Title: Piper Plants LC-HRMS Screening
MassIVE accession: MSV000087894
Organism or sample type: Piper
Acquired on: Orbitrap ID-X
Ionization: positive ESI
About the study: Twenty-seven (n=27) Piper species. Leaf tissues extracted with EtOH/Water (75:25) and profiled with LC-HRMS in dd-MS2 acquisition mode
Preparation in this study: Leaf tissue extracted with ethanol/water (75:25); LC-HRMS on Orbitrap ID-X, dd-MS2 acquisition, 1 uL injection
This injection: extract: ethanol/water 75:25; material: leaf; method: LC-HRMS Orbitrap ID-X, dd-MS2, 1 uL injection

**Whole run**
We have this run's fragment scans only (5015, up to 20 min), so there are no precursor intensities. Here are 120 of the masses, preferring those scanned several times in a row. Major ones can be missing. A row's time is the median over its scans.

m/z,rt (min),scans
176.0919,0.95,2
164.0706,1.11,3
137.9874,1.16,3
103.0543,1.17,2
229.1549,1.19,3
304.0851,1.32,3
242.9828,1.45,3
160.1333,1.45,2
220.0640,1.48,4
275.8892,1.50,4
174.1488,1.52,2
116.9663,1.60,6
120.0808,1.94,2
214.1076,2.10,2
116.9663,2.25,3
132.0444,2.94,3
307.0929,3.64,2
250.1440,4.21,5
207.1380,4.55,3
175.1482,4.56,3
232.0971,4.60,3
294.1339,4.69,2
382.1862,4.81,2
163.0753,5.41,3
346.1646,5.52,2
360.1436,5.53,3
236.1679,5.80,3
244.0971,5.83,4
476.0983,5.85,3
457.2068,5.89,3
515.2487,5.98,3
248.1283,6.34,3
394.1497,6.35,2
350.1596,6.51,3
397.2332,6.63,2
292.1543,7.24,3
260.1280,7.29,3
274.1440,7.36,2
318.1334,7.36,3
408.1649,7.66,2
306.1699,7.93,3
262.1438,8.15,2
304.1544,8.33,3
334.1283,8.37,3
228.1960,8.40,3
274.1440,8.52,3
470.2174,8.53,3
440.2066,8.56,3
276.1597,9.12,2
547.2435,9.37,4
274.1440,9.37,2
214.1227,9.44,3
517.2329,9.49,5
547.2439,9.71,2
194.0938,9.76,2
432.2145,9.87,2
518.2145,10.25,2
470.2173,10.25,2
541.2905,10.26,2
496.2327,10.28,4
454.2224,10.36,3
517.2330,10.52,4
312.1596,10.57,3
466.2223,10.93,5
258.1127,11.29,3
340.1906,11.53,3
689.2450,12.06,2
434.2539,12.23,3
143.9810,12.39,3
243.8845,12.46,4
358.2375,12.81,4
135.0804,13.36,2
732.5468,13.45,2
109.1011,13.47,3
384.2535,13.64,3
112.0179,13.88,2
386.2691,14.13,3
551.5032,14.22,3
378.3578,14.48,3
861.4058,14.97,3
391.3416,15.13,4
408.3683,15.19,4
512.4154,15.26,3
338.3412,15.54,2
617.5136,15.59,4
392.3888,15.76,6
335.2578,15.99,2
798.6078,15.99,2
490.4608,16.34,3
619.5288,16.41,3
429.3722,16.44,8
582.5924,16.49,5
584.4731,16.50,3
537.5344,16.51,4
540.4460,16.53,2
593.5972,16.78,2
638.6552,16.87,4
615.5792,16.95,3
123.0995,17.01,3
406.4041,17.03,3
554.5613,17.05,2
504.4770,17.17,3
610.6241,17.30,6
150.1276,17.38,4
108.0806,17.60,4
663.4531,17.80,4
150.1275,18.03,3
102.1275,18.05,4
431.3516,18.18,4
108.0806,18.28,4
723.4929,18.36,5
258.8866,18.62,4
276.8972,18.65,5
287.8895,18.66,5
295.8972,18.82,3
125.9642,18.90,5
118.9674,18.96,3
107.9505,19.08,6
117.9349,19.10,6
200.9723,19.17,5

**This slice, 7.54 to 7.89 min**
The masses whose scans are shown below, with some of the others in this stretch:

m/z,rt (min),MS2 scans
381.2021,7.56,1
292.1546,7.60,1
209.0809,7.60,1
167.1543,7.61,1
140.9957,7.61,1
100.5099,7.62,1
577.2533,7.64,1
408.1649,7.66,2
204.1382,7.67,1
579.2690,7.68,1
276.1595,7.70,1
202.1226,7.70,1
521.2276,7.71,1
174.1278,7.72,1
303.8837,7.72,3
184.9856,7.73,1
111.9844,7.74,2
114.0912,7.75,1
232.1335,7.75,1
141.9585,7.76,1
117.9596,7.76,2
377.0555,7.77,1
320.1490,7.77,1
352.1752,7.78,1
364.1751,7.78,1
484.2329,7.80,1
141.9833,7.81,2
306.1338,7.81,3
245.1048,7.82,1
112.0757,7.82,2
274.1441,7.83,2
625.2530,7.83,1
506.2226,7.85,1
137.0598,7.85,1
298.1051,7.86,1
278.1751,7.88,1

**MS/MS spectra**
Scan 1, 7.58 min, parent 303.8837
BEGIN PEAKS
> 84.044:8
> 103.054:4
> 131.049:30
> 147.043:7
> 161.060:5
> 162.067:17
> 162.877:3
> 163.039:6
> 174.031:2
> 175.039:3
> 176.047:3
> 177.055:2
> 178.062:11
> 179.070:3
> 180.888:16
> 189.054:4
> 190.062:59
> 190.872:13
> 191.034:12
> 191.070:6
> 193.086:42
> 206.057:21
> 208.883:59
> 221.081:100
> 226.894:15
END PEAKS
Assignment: Likely inorganic or metal-containing ion. This scan alone may not settle the call.

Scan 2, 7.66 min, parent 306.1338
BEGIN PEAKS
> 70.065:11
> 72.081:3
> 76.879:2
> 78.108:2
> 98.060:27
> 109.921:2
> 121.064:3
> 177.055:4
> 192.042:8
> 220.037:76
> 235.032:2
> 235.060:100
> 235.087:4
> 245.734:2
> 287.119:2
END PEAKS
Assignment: Composition C16H20NO5+; not identified further.
Peak formulas, by exact mass:
- 70.065: C4H8N+
- 98.060: C5H8NO+
- 220.037: C11H8O5+•
- 235.060: C12H11O5+ (loss of C4H9N)

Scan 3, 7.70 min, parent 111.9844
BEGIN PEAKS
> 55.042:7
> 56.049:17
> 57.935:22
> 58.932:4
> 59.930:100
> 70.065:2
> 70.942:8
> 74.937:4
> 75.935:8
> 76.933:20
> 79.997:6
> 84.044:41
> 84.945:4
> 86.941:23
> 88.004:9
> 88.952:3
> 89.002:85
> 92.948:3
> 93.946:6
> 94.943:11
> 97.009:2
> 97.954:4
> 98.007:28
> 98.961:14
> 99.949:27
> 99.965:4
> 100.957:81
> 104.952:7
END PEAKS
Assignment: Likely inorganic or metal-containing ion.

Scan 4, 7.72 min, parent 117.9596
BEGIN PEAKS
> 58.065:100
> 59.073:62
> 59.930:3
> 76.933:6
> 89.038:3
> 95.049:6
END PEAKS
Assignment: No formula scored well. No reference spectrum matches.

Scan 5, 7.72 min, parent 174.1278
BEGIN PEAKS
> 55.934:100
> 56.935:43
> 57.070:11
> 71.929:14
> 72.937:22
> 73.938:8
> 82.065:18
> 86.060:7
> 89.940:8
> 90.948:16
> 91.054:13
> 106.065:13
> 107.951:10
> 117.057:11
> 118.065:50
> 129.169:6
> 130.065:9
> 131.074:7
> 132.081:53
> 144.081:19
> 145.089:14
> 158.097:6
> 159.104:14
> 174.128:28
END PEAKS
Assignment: Likely formula C12H15N ([M+H]+, ion C12H16N+).
Peak formulas, by exact mass:
- 57.070: C4H9+
- 82.065: C5H8N+ (loss of C7H8)
- 91.054: C7H7+ (loss of C5H9N)
- 106.065: C7H8N+ (loss of C5H8)
- 117.057: C8H7N+•
- 118.065: C8H8N+ (loss of C4H8)
- 130.065: C9H8N+ (loss of C3H8)
- 132.081: C9H10N+ (loss of C3H6)
- 144.081: C10H10N+ (loss of C2H6)
- 145.089: C10H11N+•
- 158.097: C11H12N+ (loss of CH4)
- 159.104: C11H13N+•
- 174.128: precursor
Candidates for C12H15N [M+H]+, with the chance of each:
- 2,2,4-Trimethyl-1,2-dihydroquinoline, CC1=CC(C)(C)Nc2ccccc21: 0.45
- 2,2,3-trimethyl-1H-quinoline, CC1=Cc2ccccc2NC1(C)C: 0.06
- not listed: 0.49

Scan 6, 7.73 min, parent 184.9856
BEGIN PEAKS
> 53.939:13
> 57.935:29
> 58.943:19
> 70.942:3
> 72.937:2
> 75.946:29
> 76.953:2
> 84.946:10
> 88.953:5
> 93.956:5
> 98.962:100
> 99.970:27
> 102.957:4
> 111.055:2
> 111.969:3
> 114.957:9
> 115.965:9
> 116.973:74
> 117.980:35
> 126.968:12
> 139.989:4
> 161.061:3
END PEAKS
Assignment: Likely inorganic or metal-containing ion.

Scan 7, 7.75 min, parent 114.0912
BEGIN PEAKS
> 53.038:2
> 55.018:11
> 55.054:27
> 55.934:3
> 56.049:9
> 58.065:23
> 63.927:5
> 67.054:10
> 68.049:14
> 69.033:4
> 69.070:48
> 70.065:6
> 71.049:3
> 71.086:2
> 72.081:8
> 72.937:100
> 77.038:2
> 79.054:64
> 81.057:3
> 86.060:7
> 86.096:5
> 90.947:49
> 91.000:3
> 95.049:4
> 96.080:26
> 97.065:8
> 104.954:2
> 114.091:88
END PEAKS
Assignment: Likely formula C6H11NO ([M+H]+, ion C6H12NO+).
Peak formulas, by exact mass:
- 55.018: C3H3O+ (loss of C3H9N)
- 55.054: C4H7+ (loss of C2H5NO)
- 56.049: C3H6N+ (loss of C3H6O)
- 58.065: C3H8N+ (loss of C3H4O)
- 67.054: C5H7+ (loss of CH5NO)
- 68.049: C4H6N+ (loss of C2H6O)
- 69.070: C5H9+ (loss of CH3NO)
- 70.065: C4H8N+ (loss of C2H4O)
- 72.081: C4H10N+ (loss of C2H2O)
- 79.054: C6H7+ (loss of H2O + NH3)
- 86.060: C4H8NO+ (loss of C2H4)
- 86.096: C5H12N+ (loss of CO)
- 96.080: C6H10N+ (loss of H2O)
- 97.065: C6H9O+ (loss of NH3)
- 114.091: precursor
Candidates, with the chance of each:
- Caprolactam, OC1=NCCCCC1 as [M+H]+: 0.12
- Aminocaproic acid, NCCCCCC(=O)O as [M+H-H2O]+: 0.04
- Leucine, CC(C)CC(N)C(=O)O as [M+H-H2O]+: 0.04
- 3-iminohexan-2-one, CCCC(=N)C(C)=O as [M+H]+: 0.03
- not listed: 0.77

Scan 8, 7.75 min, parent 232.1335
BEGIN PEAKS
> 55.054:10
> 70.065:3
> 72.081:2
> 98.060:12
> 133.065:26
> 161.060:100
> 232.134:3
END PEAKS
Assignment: Composition C14H18NO2+; not identified further.
Peak formulas, by exact mass:
- 55.054: C4H7+
- 98.060: C5H8NO+
- 133.065: C9H9O+ (loss of C5H9NO)
- 161.060: C10H9O2+ (loss of C4H9N)
- 232.134: precursor

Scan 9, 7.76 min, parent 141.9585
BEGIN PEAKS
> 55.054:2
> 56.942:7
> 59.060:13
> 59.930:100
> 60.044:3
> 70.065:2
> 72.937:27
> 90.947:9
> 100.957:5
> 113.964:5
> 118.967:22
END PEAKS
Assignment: Likely inorganic or metal-containing ion.

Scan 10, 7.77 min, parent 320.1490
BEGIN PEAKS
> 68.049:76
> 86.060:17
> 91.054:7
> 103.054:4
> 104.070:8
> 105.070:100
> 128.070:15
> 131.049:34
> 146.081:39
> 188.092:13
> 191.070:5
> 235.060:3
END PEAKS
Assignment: Likely formula C17H21NO5 ([M+H]+, ion C17H22NO5+).
Peak formulas, by exact mass:
- 68.049: C4H6N+
- 86.060: C4H8NO+
- 91.054: C7H7+
- 104.070: C4H10NO2+
- 105.070: C8H9+
- 128.070: C6H10NO2+
- 131.049: C9H7O+
- 146.081: C6H12NO3+
- 188.092: C8H14NO4+
- 191.070: C11H11O3+
Candidates for C17H21NO5 [M+H]+, with the chance of each:
- CC(=O)OC1CN(C(=O)CCc2ccccc2)CC1OC(C)=O (in silico): 0.16
- not listed: 0.84

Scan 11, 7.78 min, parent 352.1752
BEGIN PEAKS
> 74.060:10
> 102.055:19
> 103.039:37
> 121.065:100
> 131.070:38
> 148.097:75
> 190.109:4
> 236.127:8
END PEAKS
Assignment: Formula only (level 4): ion C18H26NO6+; adduct uncertain.
Peak formulas, by exact mass:
- 103.039: C4H7O3+
- 121.065: C8H9O+
- 131.070: C6H11O3+
- 236.127: C13H18NO3+

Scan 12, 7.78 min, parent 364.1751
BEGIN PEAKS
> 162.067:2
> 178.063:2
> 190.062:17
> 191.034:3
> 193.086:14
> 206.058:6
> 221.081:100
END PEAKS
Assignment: Composition C19H26NO6+; not identified further.
Peak formulas, by exact mass:
- 190.062: C11H10O3+•
- 193.086: C11H13O3+
- 221.081: C12H13O4+

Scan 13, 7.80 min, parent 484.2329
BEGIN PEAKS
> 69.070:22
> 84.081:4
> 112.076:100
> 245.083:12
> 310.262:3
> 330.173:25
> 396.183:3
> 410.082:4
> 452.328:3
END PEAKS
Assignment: Likely formula C27H33NO7 ([M+H]+, ion C27H34NO7+).
Peak formulas, by exact mass:
- 69.070: C5H9+
- 112.076: C6H10NO+
- 245.083: C17H11NO+•

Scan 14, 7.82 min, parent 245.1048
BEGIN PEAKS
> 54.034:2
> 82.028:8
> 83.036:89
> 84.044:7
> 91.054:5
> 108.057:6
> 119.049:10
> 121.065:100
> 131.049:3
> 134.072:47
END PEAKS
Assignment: Small ions: 121.065 C8H9O+, 91.054 C7H7+, 84.044 C4H6NO+, 82.028 C4H4NO+. Tentative formulas, best first: C11H18ClN2O2+, score 0.42. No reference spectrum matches.

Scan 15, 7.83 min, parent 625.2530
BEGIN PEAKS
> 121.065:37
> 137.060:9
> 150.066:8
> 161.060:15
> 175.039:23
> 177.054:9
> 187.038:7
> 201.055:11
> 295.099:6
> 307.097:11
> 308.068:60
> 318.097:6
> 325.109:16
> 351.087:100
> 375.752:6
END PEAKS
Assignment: [M+H]+ of C36H36N2O8; probably Grossamide or its isomer, COc1cc(C2Oc3c(OC)cc(C=CC(=O)NCCc4ccc(O)cc4)cc3C2C(=O)NCCc2ccc(O)cc2)ccc1O or a near isomer.
Peak formulas, by exact mass:
- 121.065: C8H9O+
- 137.060: C8H9O2+
- 161.060: C10H9O2+
- 175.039: C10H7O3+
- 177.054: C10H9O3+
- 187.038: C11H7O3+
- 201.055: C12H9O3+
- 307.097: C22H13NO+•
- 308.068: C18H12O5+•
- 318.097: C16H16NO6+
- 325.109: C22H15NO2+•
- 351.087: C20H15O6+
Candidates for C36H36N2O8 [M+H]+, with the chance of each:
- Grossamide or its isomer, COc1cc(C2Oc3c(OC)cc(C=CC(=O)NCCc4ccc(O)cc4)cc3C2C(=O)NCCc2ccc(O)cc2)ccc1O: 0.34
- COc1cc(C=C(C(=O)NCCc2ccc(O)cc2)C(=Cc2ccc(O)c(OC)c2)C(=O)NCCc2ccc(O)cc2)ccc1O: 0.05
- COc1cc(O)cc(C2Oc3c(OC)cc(C=CC(=O)NCCc4ccc(O)cc4)cc3C2C(=O)NCCc2ccc(O)cc2)c1: 0.03
- not listed: 0.58

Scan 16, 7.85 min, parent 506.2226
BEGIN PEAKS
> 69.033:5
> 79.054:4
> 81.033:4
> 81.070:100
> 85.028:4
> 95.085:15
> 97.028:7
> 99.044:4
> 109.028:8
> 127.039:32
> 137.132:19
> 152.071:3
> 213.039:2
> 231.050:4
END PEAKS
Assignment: Likely formula C22H32O12 ([M+NH4]+, ion C22H36NO12+).
Peak formulas, by exact mass:
- 69.033: C4H5O+
- 81.033: C5H5O+
- 81.070: C6H9+
- 95.085: C7H11+
- 97.028: C5H5O2+
- 109.028: C6H5O2+
- 127.039: C6H7O3+
- 137.132: C10H17+

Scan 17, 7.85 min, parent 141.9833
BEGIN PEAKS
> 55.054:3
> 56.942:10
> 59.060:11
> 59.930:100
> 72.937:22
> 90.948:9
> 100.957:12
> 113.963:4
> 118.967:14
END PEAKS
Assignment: Likely inorganic or metal-containing ion.

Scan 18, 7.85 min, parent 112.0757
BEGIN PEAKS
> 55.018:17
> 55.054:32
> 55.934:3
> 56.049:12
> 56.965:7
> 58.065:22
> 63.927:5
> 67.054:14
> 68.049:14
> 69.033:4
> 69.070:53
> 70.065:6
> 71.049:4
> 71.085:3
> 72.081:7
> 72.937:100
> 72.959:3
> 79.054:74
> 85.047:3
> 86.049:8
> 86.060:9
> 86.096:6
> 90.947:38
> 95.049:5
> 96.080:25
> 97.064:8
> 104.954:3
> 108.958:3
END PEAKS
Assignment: Composition C6H10NO+; not identified further.

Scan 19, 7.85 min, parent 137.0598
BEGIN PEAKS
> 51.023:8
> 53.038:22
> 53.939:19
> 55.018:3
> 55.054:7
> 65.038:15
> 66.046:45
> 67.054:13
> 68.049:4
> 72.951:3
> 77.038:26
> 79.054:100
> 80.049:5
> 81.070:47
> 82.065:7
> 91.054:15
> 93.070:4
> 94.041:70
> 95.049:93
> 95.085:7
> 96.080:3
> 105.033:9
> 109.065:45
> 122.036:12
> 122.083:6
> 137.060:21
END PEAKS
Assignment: Composition C8H9O2+; not identified further.
Peak formulas, by exact mass:
- 51.023: C4H3+ (loss of C4H6O2)
- 53.038: C4H5+ (loss of C4H4O2)
- 55.054: C4H7+ (loss of C4H2O2)
- 65.038: C5H5+ (loss of C3H4O2)
- 67.054: C5H7+ (loss of C3H2O2)
- 77.038: C6H5+ (loss of C2H4O2)
- 79.054: C6H7+ (loss of C2H2O2)
- 81.070: C6H9+ (loss of C2O2)
- 91.054: C7H7+ (loss of CH2O2)
- 93.070: C7H9+ (loss of CO2)
- 94.041: C6H6O+•
- 95.049: C6H7O+ (loss of C2H2O)
- 105.033: C7H5O+ (loss of CH4O)
- 109.065: C7H9O+ (loss of CO)
- 122.036: C7H6O2+•
- 137.060: precursor

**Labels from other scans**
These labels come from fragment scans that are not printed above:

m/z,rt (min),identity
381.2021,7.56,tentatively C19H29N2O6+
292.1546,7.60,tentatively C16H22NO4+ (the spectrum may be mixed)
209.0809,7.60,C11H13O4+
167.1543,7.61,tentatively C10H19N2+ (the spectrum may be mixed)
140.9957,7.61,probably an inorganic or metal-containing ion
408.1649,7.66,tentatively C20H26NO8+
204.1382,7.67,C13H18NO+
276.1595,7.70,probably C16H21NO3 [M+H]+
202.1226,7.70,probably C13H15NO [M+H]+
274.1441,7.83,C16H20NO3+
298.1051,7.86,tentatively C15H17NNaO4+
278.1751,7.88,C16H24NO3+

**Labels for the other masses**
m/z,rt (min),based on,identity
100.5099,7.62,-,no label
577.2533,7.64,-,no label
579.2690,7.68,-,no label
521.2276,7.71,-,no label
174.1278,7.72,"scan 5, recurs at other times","probably C12H15N [M+H]+ (perhaps background, or a peak's tail)"
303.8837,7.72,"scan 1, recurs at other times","probably an inorganic or metal-containing ion (perhaps background, or a peak's tail)"
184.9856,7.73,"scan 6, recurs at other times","probably an inorganic or metal-containing ion (perhaps background, or a peak's tail)"
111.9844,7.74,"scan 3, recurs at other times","probably an inorganic or metal-containing ion (perhaps background, or a peak's tail)"
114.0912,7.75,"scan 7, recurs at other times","probably C6H11NO [M+H]+ (perhaps background, or a peak's tail)"
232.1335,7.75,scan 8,C14H18NO2+
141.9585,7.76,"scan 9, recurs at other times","probably an inorganic or metal-containing ion (perhaps background, or a peak's tail)"
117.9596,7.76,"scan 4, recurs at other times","no label (perhaps background, or a peak's tail)"
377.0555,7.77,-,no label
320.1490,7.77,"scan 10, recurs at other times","probably C17H21NO5 [M+H]+ (perhaps background, or a peak's tail)"
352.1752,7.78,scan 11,C18H26NO6+
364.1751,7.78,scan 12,C19H26NO6+
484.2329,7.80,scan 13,probably C27H33NO7 [M+H]+
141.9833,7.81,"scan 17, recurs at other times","probably an inorganic or metal-containing ion (perhaps background, or a peak's tail)"
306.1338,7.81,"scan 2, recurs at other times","C16H20NO5+ (perhaps background, or a peak's tail)"
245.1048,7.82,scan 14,no label
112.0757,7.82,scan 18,probably C6H10NO+
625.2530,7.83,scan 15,"likely Grossamide or its isomer, C36H36N2O8 [M+H]+"
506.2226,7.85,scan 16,probably C22H32O12 [M+NH4]+
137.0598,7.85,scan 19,C8H9O2+